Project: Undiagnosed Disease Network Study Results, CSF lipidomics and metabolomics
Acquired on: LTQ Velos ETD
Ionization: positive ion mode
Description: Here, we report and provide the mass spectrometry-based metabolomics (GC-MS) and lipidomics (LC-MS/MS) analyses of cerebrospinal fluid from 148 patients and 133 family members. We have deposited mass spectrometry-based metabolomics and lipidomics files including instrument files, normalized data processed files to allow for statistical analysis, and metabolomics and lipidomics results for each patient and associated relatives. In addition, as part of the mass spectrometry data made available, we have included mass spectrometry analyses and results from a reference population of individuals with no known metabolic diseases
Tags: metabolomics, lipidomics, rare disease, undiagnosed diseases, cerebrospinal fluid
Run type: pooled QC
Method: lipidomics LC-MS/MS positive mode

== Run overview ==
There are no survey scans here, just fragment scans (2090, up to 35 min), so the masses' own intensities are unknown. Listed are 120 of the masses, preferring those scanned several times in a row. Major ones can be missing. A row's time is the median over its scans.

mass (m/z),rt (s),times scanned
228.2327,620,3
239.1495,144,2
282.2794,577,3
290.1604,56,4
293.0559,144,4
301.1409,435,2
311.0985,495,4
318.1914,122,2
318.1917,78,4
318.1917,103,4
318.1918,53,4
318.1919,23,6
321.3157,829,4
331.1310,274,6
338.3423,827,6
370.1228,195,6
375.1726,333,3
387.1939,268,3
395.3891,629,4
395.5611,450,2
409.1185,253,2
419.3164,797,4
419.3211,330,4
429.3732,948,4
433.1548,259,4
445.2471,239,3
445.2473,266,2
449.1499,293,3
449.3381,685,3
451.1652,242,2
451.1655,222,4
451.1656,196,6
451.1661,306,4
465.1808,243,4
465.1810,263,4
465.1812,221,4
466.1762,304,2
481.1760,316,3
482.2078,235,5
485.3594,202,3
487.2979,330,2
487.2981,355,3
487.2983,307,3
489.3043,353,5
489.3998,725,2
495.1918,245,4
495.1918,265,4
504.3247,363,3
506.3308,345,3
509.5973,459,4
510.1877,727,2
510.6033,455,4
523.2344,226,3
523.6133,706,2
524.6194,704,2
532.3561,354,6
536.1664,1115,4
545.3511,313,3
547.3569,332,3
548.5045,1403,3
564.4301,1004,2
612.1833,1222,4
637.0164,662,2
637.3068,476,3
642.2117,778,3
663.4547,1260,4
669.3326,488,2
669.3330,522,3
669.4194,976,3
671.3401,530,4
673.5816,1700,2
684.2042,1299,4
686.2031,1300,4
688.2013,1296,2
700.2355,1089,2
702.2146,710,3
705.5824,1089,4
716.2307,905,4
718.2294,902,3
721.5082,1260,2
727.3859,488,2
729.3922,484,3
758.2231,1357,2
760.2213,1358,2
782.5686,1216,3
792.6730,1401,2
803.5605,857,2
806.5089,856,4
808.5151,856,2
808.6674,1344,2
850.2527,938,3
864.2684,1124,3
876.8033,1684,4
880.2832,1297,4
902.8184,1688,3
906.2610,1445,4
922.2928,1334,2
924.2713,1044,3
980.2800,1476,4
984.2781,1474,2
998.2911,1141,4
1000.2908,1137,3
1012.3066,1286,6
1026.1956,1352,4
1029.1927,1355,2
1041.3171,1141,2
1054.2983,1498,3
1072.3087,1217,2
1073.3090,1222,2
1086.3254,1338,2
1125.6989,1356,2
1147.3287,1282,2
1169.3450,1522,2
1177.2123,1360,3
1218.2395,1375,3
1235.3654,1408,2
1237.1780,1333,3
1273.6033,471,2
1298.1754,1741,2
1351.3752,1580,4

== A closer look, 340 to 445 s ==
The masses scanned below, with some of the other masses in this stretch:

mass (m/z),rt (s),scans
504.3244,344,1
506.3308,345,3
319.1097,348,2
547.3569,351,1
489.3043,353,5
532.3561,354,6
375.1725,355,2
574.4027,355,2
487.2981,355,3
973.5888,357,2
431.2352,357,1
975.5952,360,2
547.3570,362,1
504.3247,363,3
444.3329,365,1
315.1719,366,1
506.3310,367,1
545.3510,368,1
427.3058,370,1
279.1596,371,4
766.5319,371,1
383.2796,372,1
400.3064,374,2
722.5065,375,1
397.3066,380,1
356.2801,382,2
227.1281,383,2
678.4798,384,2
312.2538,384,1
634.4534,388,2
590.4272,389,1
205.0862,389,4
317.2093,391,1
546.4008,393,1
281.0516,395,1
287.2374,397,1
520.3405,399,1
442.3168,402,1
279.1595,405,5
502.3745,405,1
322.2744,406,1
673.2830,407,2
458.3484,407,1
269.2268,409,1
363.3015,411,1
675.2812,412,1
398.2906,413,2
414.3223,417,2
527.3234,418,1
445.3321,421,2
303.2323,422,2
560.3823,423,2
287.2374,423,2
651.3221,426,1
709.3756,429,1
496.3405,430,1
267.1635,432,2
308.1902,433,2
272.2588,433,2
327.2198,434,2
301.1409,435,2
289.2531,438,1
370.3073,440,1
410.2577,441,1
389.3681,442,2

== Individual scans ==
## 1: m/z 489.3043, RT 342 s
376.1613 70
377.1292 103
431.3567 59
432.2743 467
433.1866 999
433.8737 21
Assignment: Tentative composition C29H44O4P+. The selected precursor is its M+2 isotope peak.

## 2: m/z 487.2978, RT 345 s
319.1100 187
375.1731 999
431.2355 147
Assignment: [M+H]+ of C29H43O4P; best candidate, uncertain: CC(C)(C)c1cc2c(c(C(C)(C)C)c1)OP(=O)(O)Oc1c(cc(C(C)(C)C)cc1C(C)(C)C)C2. Estimated probability 0.54. Class: Organic phosphoric acids and derivatives.
Annotated peaks: m/z 319.1100 C17H20O4P+; m/z 375.1731 C21H28O4P+; m/z 431.2355 C25H36O4P+
Possible structures for C29H43O4P [M+H]+ (probability): 0.54 CC(C)(C)c1cc2c(c(C(C)(C)C)c1)OP(=O)(O)Oc1c(cc(C(C)(C)C)cc1C(C)(C)C)C2; 0.04 CC(C)(C)c1ccc2c(C(C)(C)C)c1Cc1c(C(C)(C)C)ccc(c1C(C)(C)C)OP(=O)(O)O2; 0.04 COP1(=O)Oc2c(cc(C(C)(C)C)cc2C(C)(C)C)-c2cc(C(C)(C)C)cc(C(C)(C)C)c2O1; 0.04 CC(C)(C)c1cc2c(c(C(C)(C)C)c1)Cc1c(cc(C(C)(C)C)cc1C(C)(C)C)OP(=O)(O)O2; 0.34 something else

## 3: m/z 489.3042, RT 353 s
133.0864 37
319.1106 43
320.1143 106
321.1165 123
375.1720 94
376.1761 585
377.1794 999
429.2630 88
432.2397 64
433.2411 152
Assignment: Tentative composition C29H44O4P+. The selected precursor is its M+2 isotope peak.

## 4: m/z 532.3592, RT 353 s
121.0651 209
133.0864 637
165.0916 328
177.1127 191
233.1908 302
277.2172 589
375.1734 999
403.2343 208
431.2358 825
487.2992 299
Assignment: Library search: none. Formula: undetermined. Low-mass fragments fit 165.0916 C10H13O2+, 133.0864 C6H13O3+, 121.0651 C8H9O+. Possible markers: 133.0864 (polyethylene glycol unit).

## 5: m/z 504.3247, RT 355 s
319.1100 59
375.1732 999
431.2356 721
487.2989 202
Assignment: Tentative composition C29H47NO4P+. Estimated probability 0.59.
Annotated peaks: m/z 319.1100 C17H20O4P+; m/z 375.1732 C21H28O4P+; m/z 431.2356 C25H36O4P+; m/z 487.2989 C29H44O4P+
Possible structures for C29H43O4P [M+NH4]+ (probability): 0.47 CC(C)(C)c1cc2c(c(C(C)(C)C)c1)OP(=O)(O)Oc1c(cc(C(C)(C)C)cc1C(C)(C)C)C2; 0.53 something else

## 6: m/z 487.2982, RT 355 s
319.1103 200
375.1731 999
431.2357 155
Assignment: [M+H]+ of C29H43O4P; best candidate, uncertain: CC(C)(C)c1cc2c(c(C(C)(C)C)c1)OP(=O)(O)Oc1c(cc(C(C)(C)C)cc1C(C)(C)C)C2. Estimated probability 0.54. Class: Organic phosphoric acids and derivatives.
Annotated peaks: m/z 319.1103 C17H20O4P+; m/z 375.1731 C21H28O4P+; m/z 431.2357 C25H36O4P+
Possible structures for C29H43O4P [M+H]+ (probability): 0.54 CC(C)(C)c1cc2c(c(C(C)(C)C)c1)OP(=O)(O)Oc1c(cc(C(C)(C)C)cc1C(C)(C)C)C2; 0.04 CC(C)(C)c1ccc2c(C(C)(C)C)c1Cc1c(C(C)(C)C)ccc(c1C(C)(C)C)OP(=O)(O)O2; 0.04 COP1(=O)Oc2c(cc(C(C)(C)C)cc2C(C)(C)C)-c2cc(C(C)(C)C)cc(C(C)(C)C)c2O1; 0.04 CC(C)(C)c1cc2c(c(C(C)(C)C)c1)Cc1c(cc(C(C)(C)C)cc1C(C)(C)C)OP(=O)(O)O2; 0.34 something else

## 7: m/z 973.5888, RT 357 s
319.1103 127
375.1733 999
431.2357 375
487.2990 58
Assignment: Comes out with scan 2, and the two masses fit one molecule, C29H43O4P, as [M+H]+ there and [2M+H]+ here. The ion is then C58H87O8P2+.
Annotated peaks: m/z 319.1103 C17H20O4P+; m/z 375.1733 C21H28O4P+; m/z 431.2357 C25H36O4P+; m/z 487.2990 C29H44O4P+

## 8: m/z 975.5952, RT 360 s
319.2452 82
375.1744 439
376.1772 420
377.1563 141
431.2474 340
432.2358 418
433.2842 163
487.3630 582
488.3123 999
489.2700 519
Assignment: Tentative composition C58H87O8P2+. The selected precursor is its M+2 isotope peak. Estimated probability 0.74.

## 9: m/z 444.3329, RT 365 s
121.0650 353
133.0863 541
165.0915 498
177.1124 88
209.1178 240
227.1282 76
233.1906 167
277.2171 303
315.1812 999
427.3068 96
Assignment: Likely CC(C)(C)CC(C)(C)c1ccc(OCCOCCOCCOCCOCCO)cc1 (C24H42O6, [M+NH4]+). Estimated probability 0.71. Class: Benzene and substituted derivatives.
Annotated peaks: m/z 121.0650 C8H9O+; m/z 165.0915 C10H13O2+; m/z 209.1178 C12H17O3+; m/z 227.1282 C12H19O4+; m/z 233.1906 C16H25O+ from *CCOc1ccc(C(C)(C)CC(C)(C)C)cc1; m/z 315.1812 C16H27O6+ from *c1ccc(OCCOCCOCCOCCOCCO)cc1; m/z 427.3068 C24H43O6+
Possible structures for C24H42O6 [M+NH4]+ (probability): 0.71 CC(C)(C)CC(C)(C)c1ccc(OCCOCCOCCOCCOCCO)cc1; 0.04 CCCCCC(C)(C)c1ccc(OCCOCCOCCOCCOCCO)cc1; 0.25 something else

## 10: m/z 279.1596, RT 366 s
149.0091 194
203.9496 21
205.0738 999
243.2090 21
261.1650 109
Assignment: Composition C16H23O4+; not identified further. This scan alone may not settle the call. Some main peaks are unassigned, so the spectrum may be mixed.

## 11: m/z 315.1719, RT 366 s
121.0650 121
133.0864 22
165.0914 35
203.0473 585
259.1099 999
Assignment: Likely formula C16H27O4P ([M+H]+, ion C16H28O4P+). Estimated probability 0.83.
Annotated peaks: m/z 121.0650 C8H9O+; m/z 203.0473 C8H12O4P+; m/z 259.1099 C12H20O4P+

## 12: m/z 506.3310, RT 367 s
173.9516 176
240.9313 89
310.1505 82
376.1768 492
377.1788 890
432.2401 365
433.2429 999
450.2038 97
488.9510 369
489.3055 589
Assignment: Tentative composition C29H47NO4P+. The selected precursor is its M+2 isotope peak.

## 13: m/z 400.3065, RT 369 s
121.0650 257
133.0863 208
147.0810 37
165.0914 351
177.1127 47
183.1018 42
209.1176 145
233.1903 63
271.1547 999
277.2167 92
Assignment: [M+NH4]+ of C22H38O5; best candidate, uncertain: Triton X-45(n=4), CC(C)(C)CC(C)(C)c1ccc(OCCOCCOCCOCCO)cc1. Estimated probability 0.64.
Annotated peaks: m/z 121.0650 C8H9O+; m/z 165.0914 C10H13O2+; m/z 183.1018 C10H15O3+; m/z 209.1176 C12H17O3+; m/z 271.1547 C14H23O5+
Possible structures for C22H38O5 [M+NH4]+ (probability): 0.64 Triton X-45(n=4), CC(C)(C)CC(C)(C)c1ccc(OCCOCCOCCOCCO)cc1; 0.04 CCCCCC(C)(C)c1ccc(OCCOCCOCCOCCO)cc1; 0.32 something else

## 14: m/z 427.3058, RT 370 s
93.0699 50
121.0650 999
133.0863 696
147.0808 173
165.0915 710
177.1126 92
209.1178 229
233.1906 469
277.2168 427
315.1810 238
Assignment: [M+H]+ of C24H42O6; best candidate, uncertain: CC(C)(C)CC(C)(C)c1ccc(OCCOCCOCCOCCOCCO)cc1. Estimated probability 0.69. Class: Benzene and substituted derivatives.
Annotated peaks: m/z 93.0699 C7H9+; m/z 121.0650 C8H9O+; m/z 147.0808 C10H11O+; m/z 165.0915 C10H13O2+; m/z 209.1178 C12H17O3+; m/z 233.1906 C16H25O+; m/z 277.2168 C18H29O2+; m/z 315.1810 C16H27O6+
Possible structures for C24H42O6 [M+H]+ (probability): 0.69 CC(C)(C)CC(C)(C)c1ccc(OCCOCCOCCOCCOCCO)cc1; 0.04 CCCCCC(C)(C)c1ccc(OCCOCCOCCOCCOCCO)cc1; 0.27 something else

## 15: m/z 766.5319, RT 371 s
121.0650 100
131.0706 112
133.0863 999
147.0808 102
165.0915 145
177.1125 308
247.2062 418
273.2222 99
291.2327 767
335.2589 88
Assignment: Tentatively CCCCCCCCCc1ccc(OCCOCCOCCOCCOCCOCCOCCOCCOCCOCCOCCOCCO)cc1 or a related isomer (C39H72O13, [M+NH4]+). Estimated probability 0.53. Class: Phenol ethers.
Annotated peaks: m/z 121.0650 C8H9O+; m/z 131.0706 C6H11O3+; m/z 133.0863 C6H13O3+; m/z 147.0808 C10H11O+; m/z 165.0915 C10H13O2+; m/z 177.1125 C8H17O4+; m/z 247.2062 C17H27O+; m/z 273.2222 C19H29O+; m/z 291.2327 C19H31O2+; m/z 335.2589 C21H35O3+
Possible structures for C39H72O13 [M+NH4]+ (probability): 0.36 CCCCCCCCCc1ccc(OCCOCCOCCOCCOCCOCCOCCOCCOCCOCCOCCOCCO)cc1; 0.04 CCC(C)CCC(CC)c1ccc(OCCOCCOCCOCCOCCOCCOCCOCCOCCOCCOCCOCCO)cc1; 0.03 CCCCCCC(C)(C)c1ccc(OCCOCCOCCOCCOCCOCCOCCOCCOCCOCCOCCOCCO)cc1; 0.57 something else

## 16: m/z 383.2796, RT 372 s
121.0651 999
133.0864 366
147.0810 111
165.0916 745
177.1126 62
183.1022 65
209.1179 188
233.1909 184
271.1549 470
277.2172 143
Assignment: Comes out with scan 13, and together they fit one molecule, C22H38O5, as [M+NH4]+ there and [M+H]+ here. Likely Triton X-45(n=4), CC(C)(C)CC(C)(C)c1ccc(OCCOCCOCCOCCO)cc1 (C22H38O5, [M+H]+). Estimated probability 0.75. Class: Benzene and substituted derivatives.
Annotated peaks: m/z 121.0651 C8H9O+; m/z 147.0810 C10H11O+; m/z 165.0916 C10H13O2+; m/z 183.1022 C10H15O3+; m/z 209.1179 C12H17O3+; m/z 233.1909 C16H25O+ from *CCOc1ccc(C(C)(C)CC(C)(C)C)cc1; m/z 271.1549 C14H23O5+ from *c1ccc(OCCOCCOCCOCCO)cc1; m/z 277.2172 C18H29O2+ from *CCOCCOc1ccc(C(C)(C)CC(C)(C)C)cc1
Possible structures for C22H38O5 [M+H]+ (probability): 0.75 Triton X-45(n=4), CC(C)(C)CC(C)(C)c1ccc(OCCOCCOCCOCCO)cc1; 0.25 something else

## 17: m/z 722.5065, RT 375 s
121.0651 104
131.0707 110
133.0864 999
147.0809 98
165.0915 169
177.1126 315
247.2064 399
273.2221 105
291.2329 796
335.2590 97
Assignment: Tentatively CCCCCCCCCc1ccc(OCCOCCOCCOCCOCCOCCOCCOCCOCCOCCOCCO)cc1 or a related isomer (C37H68O12, [M+NH4]+). Estimated probability 0.53. Class: Phenol ethers.
Annotated peaks: m/z 121.0651 C8H9O+; m/z 131.0707 C6H11O3+; m/z 133.0864 C6H13O3+; m/z 147.0809 C10H11O+; m/z 165.0915 C10H13O2+; m/z 177.1126 C8H17O4+; m/z 247.2064 C17H27O+; m/z 273.2221 C19H29O+; m/z 291.2329 C19H31O2+; m/z 335.2590 C21H35O3+
Possible structures for C37H68O12 [M+NH4]+ (probability): 0.39 CCCCCCCCCc1ccc(OCCOCCOCCOCCOCCOCCOCCOCCOCCOCCOCCO)cc1; 0.05 CCCCCCC(C)(C)c1ccc(OCCOCCOCCOCCOCCOCCOCCOCCOCCOCCOCCO)cc1; 0.05 CCC(C)CCC(CC)c1ccc(OCCOCCOCCOCCOCCOCCOCCOCCOCCOCCOCCO)cc1; 0.04 CCCCCC(C)(CC)c1ccc(OCCOCCOCCOCCOCCOCCOCCOCCOCCOCCOCCO)cc1; 0.47 something else

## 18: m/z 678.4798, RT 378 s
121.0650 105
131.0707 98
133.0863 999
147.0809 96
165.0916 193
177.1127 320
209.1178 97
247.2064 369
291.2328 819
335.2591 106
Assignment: Tentatively CCCCCCCCCc1ccc(OCCOCCOCCOCCOCCOCCOCCOCCOCCOCCO)cc1 or a related isomer (C35H64O11, [M+NH4]+). Estimated probability 0.53. Class: Phenol ethers.
Annotated peaks: m/z 121.0650 C8H9O+; m/z 131.0707 C6H11O3+; m/z 133.0863 C6H13O3+; m/z 147.0809 C10H11O+; m/z 165.0916 C10H13O2+; m/z 177.1127 C8H17O4+; m/z 209.1178 C12H17O3+; m/z 247.2064 C17H27O+; m/z 291.2328 C19H31O2+; m/z 335.2591 C21H35O3+
Possible structures for C35H64O11 [M+NH4]+ (probability): 0.34 CCCCCCCCCc1ccc(OCCOCCOCCOCCOCCOCCOCCOCCOCCOCCO)cc1; 0.06 CC(C)CC(C)CC(C)c1ccc(OCCOCCOCCOCCOCCOCCOCCOCCOCCOCCO)cc1; 0.06 CCC(C)CCC(CC)c1ccc(OCCOCCOCCOCCOCCOCCOCCOCCOCCOCCO)cc1; 0.04 CCCCCCC(C)(C)c1ccc(OCCOCCOCCOCCOCCOCCOCCOCCOCCOCCO)cc1; 0.03 CC(C)CCCCCCc1ccc(OCCOCCOCCOCCOCCOCCOCCOCCOCCOCCO)cc1; 0.47 something else

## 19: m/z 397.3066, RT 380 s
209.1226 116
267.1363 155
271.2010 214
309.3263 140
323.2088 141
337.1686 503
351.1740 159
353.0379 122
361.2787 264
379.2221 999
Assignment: Tentative composition C22H41N2O4+. Another ion of the same compound would help confirm this. Some main peaks are unassigned, so the spectrum may be mixed.

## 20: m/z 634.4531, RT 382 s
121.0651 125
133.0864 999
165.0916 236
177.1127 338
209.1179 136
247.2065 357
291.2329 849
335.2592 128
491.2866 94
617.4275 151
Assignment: [M+NH4]+ of C33H60O10; best candidate, uncertain: Nonoxynol-9, CCCCCCCCCc1ccc(OCCOCCOCCOCCOCCOCCOCCOCCOCCO)cc1. Estimated probability 0.52. Class: Phenol ethers.
Annotated peaks: m/z 121.0651 C8H9O+; m/z 133.0864 C6H13O3+; m/z 165.0916 C10H13O2+; m/z 177.1127 C8H17O4+; m/z 209.1179 C12H17O3+; m/z 247.2065 C17H27O+; m/z 291.2329 C19H31O2+; m/z 335.2592 C21H35O3+; m/z 491.2866 C24H43O10+; m/z 617.4275 C33H61O10+
Possible structures for C33H60O10 [M+NH4]+ (probability): 0.52 Nonoxynol-9, CCCCCCCCCc1ccc(OCCOCCOCCOCCOCCOCCOCCOCCOCCO)cc1; 0.07 CCC(C)CCC(CC)c1ccc(OCCOCCOCCOCCOCCOCCOCCOCCOCCO)cc1; 0.06 CCC(C)CC(C)(CC)c1ccc(OCCOCCOCCOCCOCCOCCOCCOCCOCCO)cc1; 0.05 CCCCCCC(C)(C)c1ccc(OCCOCCOCCOCCOCCOCCOCCOCCOCCO)cc1; 0.30 something else

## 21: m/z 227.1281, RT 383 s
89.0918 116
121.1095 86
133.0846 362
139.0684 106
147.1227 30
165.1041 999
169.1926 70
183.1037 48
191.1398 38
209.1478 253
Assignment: Composition C12H19O4+; not identified further. This scan alone may not settle the call. Some main peaks are unassigned, so the spectrum may be mixed.

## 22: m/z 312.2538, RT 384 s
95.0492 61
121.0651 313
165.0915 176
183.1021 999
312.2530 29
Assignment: [M+NH4]+ of C18H30O3; best candidate, uncertain: NP-40, CC(C)(C)CC(C)(C)c1ccc(OCCOCCO)cc1. Estimated probability 0.50.
Annotated peaks: m/z 95.0492 C6H7O+; m/z 121.0651 C8H9O+; m/z 165.0915 C10H13O2+; m/z 183.1021 C10H15O3+; m/z 312.2530 C18H34NO3+ (precursor)
Possible structures for C18H30O3 [M+NH4]+ (probability): 0.50 NP-40, CC(C)(C)CC(C)(C)c1ccc(OCCOCCO)cc1; 0.50 something else

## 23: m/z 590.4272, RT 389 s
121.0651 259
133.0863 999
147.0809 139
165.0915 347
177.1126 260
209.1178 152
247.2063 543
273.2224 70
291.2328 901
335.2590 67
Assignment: Tentatively CCCCCCCCCc1ccc(OCCOCCOCCOCCOCCOCCOCCOCCO)cc1 or a related isomer (C31H56O9, [M+NH4]+). Estimated probability 0.52.
Annotated peaks: m/z 121.0651 C8H9O+; m/z 147.0809 C10H11O+; m/z 165.0915 C10H13O2+; m/z 209.1178 C12H17O3+; m/z 247.2063 C17H27O+; m/z 273.2224 C19H29O+; m/z 291.2328 C19H31O2+
Possible structures for C31H56O9 [M+NH4]+ (probability): 0.32 CCCCCCCCCc1ccc(OCCOCCOCCOCCOCCOCCOCCOCCO)cc1; 0.06 CCCCCCC(C)(C)c1ccc(OCCOCCOCCOCCOCCOCCOCCOCCO)cc1; 0.04 CCC(C)CCC(CC)c1ccc(OCCOCCOCCOCCOCCOCCOCCOCCO)cc1; 0.04 CCCCC(CCCC)c1ccc(OCCOCCOCCOCCOCCOCCOCCOCCO)cc1; 0.03 CCCCCC(C)(CC)c1ccc(OCCOCCOCCOCCOCCOCCOCCOCCO)cc1; 0.51 something else

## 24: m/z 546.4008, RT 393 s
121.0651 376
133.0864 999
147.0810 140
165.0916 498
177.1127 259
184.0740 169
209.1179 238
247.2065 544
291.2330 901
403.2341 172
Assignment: Tentatively CCCCCCCCCc1ccc(OCCOCCOCCOCCOCCOCCOCCO)cc1 or a related isomer (C29H52O8, [M+NH4]+). Estimated probability 0.51.
Annotated peaks: m/z 121.0651 C8H9O+; m/z 147.0810 C10H11O+; m/z 165.0916 C10H13O2+; m/z 209.1179 C12H17O3+; m/z 247.2065 C17H27O+; m/z 291.2330 C19H31O2+; m/z 403.2341 C20H35O8+
Possible structures for C29H52O8 [M+NH4]+ (probability): 0.21 CCCCCCCCCc1ccc(OCCOCCOCCOCCOCCOCCOCCO)cc1; 0.17 CCCCCCC(C)(C)c1ccc(OCCOCCOCCOCCOCCOCCOCCO)cc1; 0.62 something else

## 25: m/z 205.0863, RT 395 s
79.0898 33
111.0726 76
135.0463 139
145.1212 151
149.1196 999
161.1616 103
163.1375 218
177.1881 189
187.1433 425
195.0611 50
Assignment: Tentative composition C12H13O3+. This scan alone may not settle the call. Some main peaks are unassigned, so the spectrum may be mixed.

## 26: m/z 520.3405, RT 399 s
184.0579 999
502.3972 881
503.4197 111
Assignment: Composition C26H51NO7P+; not identified further. This scan alone may not settle the call.

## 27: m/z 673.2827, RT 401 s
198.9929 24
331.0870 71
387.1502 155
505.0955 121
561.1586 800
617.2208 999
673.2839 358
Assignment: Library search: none. Candidate ion formulas, none certain: C30H45N2O15+, score 0.76; C33H46NaO13+, score 0.13. If C30H45N2O15+: peaks explained: 617.2208 C26H37N2O15+, 561.1586 C22H29N2O15+, 505.0955 C18H21N2O15+, 387.1502 C14H27O12+. Precursor loses C4H8 to 617.2208.

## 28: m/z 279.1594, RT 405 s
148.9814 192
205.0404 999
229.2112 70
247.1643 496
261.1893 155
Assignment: Composition C16H23O4+; not identified further. This scan alone may not settle the call. Some main peaks are unassigned, so the spectrum may be mixed.

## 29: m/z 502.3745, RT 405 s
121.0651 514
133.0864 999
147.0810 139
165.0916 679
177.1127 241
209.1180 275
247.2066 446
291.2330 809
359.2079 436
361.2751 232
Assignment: Tentatively CCCCCCCCCc1ccc(OCCOCCOCCOCCOCCOCCO)cc1 or a related isomer (C27H48O7, [M+NH4]+). Estimated probability 0.51. Class: Benzene and substituted derivatives.
Annotated peaks: m/z 121.0651 C8H9O+; m/z 147.0810 C10H11O+; m/z 165.0916 C10H13O2+; m/z 209.1180 C12H17O3+; m/z 247.2066 C17H27O+; m/z 359.2079 C18H31O7+
Possible structures for C27H48O7 [M+NH4]+ (probability): 0.37 CCCCCCCCCc1ccc(OCCOCCOCCOCCOCCOCCO)cc1; 0.29 CCCCCCC(C)(C)c1ccc(OCCOCCOCCOCCOCCOCCO)cc1; 0.04 CCC(C)CCC(CC)c1ccc(OCCOCCOCCOCCOCCOCCO)cc1; 0.30 something else

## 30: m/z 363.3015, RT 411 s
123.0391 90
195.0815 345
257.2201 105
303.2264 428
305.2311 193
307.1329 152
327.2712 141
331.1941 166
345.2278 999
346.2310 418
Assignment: Tentative composition C22H39N2O2+. This scan alone may not settle the call. Some main peaks are unassigned, so the spectrum may be mixed.

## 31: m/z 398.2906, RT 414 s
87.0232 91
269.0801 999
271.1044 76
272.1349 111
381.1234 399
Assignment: Composition C22H40NO5+; not identified further. This scan alone may not settle the call. Some main peaks are unassigned, so the spectrum may be mixed.

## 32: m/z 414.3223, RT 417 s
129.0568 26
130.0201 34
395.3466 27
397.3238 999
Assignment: Tentative composition C23H44NO5+. This scan alone may not settle the call. Some main peaks are unassigned, so the spectrum may be mixed.

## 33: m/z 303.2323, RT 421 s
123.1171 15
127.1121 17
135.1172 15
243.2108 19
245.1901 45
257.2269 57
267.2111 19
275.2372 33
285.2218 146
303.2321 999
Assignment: Composition C20H31O2+; not identified further. This scan alone may not settle the call. Estimated probability 0.95.
Annotated peaks: m/z 123.1171 C9H15+; m/z 127.1121 C8H15O+; m/z 135.1172 C10H15+; m/z 243.2108 C18H27+; m/z 245.1901 C17H25O+; m/z 257.2269 C19H29+; m/z 267.2111 C20H27+; m/z 275.2372 C19H31O+; m/z 285.2218 C20H29O+; m/z 303.2321 C20H31O2+ (precursor)

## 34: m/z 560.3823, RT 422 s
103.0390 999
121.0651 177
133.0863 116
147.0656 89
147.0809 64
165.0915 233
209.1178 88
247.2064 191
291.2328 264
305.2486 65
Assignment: Tentatively CCCCCCCCCc1ccc(OCCOCCOCCOCCOCCOCCOCC(=O)O)cc1 or a related isomer (C29H50O9, [M+NH4]+). Estimated probability 0.50.
Annotated peaks: m/z 103.0390 C4H7O3+; m/z 121.0651 C8H9O+; m/z 133.0863 C6H13O3+; m/z 147.0656 C6H11O4+; m/z 147.0809 C10H11O+; m/z 165.0915 C10H13O2+; m/z 209.1178 C12H17O3+; m/z 247.2064 C17H27O+; m/z 291.2328 C19H31O2+; m/z 305.2486 C20H33O2+
Possible structures for C29H50O9 [M+NH4]+ (probability): 0.20 CCCCCCCCCc1ccc(OCCOCCOCCOCCOCCOCCOCC(=O)O)cc1; 0.06 CCC(C)CCC(CC)c1ccc(OCCOCCOCCOCCOCCOCCOCC(=O)O)cc1; 0.74 something else

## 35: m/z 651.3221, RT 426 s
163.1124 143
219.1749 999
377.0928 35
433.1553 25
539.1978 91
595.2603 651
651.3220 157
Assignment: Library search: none. Candidate ion formulas, none certain: C30H51O15+, score 0.53. The first would be C30H50O15 as [M+H]+. If C30H51O15+: assigned product ions: 595.2603 C26H43O15+, 539.1978 C22H35O15+, 219.1749 C15H23O+, 163.1124 C11H15O+. Precursor loses C4H8 to 595.2603.

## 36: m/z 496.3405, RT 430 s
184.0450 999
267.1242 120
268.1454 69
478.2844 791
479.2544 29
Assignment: Tentative composition C24H51NO7P+.

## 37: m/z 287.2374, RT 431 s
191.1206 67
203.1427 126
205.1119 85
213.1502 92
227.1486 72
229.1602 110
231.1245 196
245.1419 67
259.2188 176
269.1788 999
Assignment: Tentative composition C20H31O+. Some main peaks are unassigned, so the spectrum may be mixed.

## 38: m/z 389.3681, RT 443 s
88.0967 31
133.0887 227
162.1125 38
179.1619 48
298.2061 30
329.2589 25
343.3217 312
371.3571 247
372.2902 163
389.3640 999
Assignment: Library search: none. Formula: undetermined. Precursor loses H2O to 371.3571. Low-mass fragments fit 162.1125 C7H16NO3+.

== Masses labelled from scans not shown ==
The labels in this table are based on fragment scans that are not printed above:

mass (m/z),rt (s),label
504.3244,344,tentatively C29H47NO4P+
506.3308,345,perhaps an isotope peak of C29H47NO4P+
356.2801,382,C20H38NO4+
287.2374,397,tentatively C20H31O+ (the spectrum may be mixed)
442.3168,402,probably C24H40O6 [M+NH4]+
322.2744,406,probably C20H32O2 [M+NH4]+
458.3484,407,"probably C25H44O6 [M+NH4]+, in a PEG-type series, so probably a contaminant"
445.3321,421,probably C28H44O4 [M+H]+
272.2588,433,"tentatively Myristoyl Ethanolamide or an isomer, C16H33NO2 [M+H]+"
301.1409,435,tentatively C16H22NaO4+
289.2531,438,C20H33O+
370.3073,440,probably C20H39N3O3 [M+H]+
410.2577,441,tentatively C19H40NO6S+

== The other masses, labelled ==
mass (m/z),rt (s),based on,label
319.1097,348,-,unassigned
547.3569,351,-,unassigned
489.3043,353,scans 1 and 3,perhaps an isotope peak of C29H44O4P+
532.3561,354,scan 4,unassigned
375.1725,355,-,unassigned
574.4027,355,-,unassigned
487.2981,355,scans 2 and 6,"tentatively CC(C)(C)c1cc2c(c(C(C)(C)C)c1)OP(=O)(O)Oc1c(cc(C(C)(C)C)cc1C(C)(C)C)C2, C29H43O4P [M+H]+, usually a lab contaminant"
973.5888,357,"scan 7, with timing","probably [2M+H]+ of the molecule that gives 487.2981 (C29H43O4P), usually a lab contaminant"
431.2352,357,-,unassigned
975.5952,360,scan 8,perhaps an isotope peak of C58H87O8P2+
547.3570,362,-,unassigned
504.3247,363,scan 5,tentatively C29H47NO4P+
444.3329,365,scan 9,"likely CC(C)(C)CC(C)(C)c1ccc(OCCOCCOCCOCCOCCO)cc1, C24H42O6 [M+NH4]+, usually a lab contaminant"
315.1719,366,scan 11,probably C16H27O4P [M+H]+
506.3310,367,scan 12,perhaps an isotope peak of C29H47NO4P+
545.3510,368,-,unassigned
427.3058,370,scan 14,"tentatively CC(C)(C)CC(C)(C)c1ccc(OCCOCCOCCOCCOCCO)cc1, C24H42O6 [M+H]+, usually a lab contaminant"
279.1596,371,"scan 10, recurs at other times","probably C16H23O4+ (the spectrum may be mixed) (perhaps background, or a peak's tail)"
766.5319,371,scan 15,"tentatively CCCCCCCCCc1ccc(OCCOCCOCCOCCOCCOCCOCCOCCOCCOCCOCCOCCO)cc1 or an isomer, C39H72O13 [M+NH4]+, usually a lab contaminant"
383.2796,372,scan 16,"likely Triton X-45(n=4), C22H38O5 [M+H]+, usually a lab contaminant"
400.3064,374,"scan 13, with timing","probably [M+NH4]+ of the molecule that gives 383.2796 (likely Triton X-45(n=4)), usually a lab contaminant"
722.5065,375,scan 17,"tentatively CCCCCCCCCc1ccc(OCCOCCOCCOCCOCCOCCOCCOCCOCCOCCOCCO)cc1 or an isomer, C37H68O12 [M+NH4]+, usually a lab contaminant"
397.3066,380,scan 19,tentatively C22H41N2O4+ (the spectrum may be mixed)
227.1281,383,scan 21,probably C12H19O4+ (the spectrum may be mixed)
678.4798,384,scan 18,"tentatively CCCCCCCCCc1ccc(OCCOCCOCCOCCOCCOCCOCCOCCOCCOCCO)cc1 or an isomer, C35H64O11 [M+NH4]+, usually a lab contaminant"
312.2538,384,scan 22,"tentatively NP-40, C18H30O3 [M+NH4]+, usually a lab contaminant"
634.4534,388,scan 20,"tentatively Nonoxynol-9, C33H60O10 [M+NH4]+, usually a lab contaminant"
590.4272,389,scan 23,"tentatively CCCCCCCCCc1ccc(OCCOCCOCCOCCOCCOCCOCCOCCO)cc1 or an isomer, C31H56O9 [M+NH4]+, usually a lab contaminant"
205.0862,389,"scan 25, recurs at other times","tentatively C12H13O3+ (the spectrum may be mixed) (perhaps background, or a peak's tail)"
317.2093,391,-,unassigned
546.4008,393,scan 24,"tentatively CCCCCCCCCc1ccc(OCCOCCOCCOCCOCCOCCOCCO)cc1 or an isomer, C29H52O8 [M+NH4]+, usually a lab contaminant"
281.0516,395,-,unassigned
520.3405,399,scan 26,probably C26H51NO7P+
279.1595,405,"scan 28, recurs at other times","probably C16H23O4+ (the spectrum may be mixed) (perhaps background, or a peak's tail)"
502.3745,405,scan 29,"tentatively CCCCCCCCCc1ccc(OCCOCCOCCOCCOCCOCCO)cc1 or an isomer, C27H48O7 [M+NH4]+, usually a lab contaminant"
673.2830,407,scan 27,unassigned
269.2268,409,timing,probably [M+H-2H2O]+ of the molecule that gives 322.2744 (C20H32O2)
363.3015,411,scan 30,tentatively C22H39N2O2+ (the spectrum may be mixed)
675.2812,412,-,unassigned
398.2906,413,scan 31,probably C22H40NO5+ (the spectrum may be mixed)
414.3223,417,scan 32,"tentatively C23H44NO5+ (the spectrum may be mixed), in a PEG-type series, so probably a contaminant"
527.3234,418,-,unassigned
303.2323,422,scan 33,probably C20H31O2+
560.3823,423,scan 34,"tentatively CCCCCCCCCc1ccc(OCCOCCOCCOCCOCCOCCOCC(=O)O)cc1 or an isomer, C29H50O9 [M+NH4]+, usually a lab contaminant"
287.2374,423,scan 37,tentatively C20H31O+ (the spectrum may be mixed)
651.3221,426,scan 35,unassigned
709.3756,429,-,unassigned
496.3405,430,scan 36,tentatively C24H51NO7P+
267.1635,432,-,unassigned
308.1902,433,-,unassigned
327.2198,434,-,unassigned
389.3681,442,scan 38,unassigned

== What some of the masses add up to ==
- At 355 s, 2 masses probably come from one molecule, tentatively CC(C)(C)c1cc2c(c(C(C)(C)C)c1)OP(=O)(O)Oc1c(cc(C(C)(C)C)cc1C(C)(C)C)C2 (C29H43O4P), usually a lab contaminant: 487.2981 [M+H]+ and 973.5888 [2M+H]+.
- At 372 s, 2 masses probably come from one molecule, likely Triton X-45(n=4) (C22H38O5), usually a lab contaminant: 383.2796 [M+H]+ and 400.3064 [M+NH4]+.
- At 406 s, 2 masses probably come from one molecule, C20H32O2: 322.2744 [M+NH4]+ and 269.2268 [M+H-2H2O]+.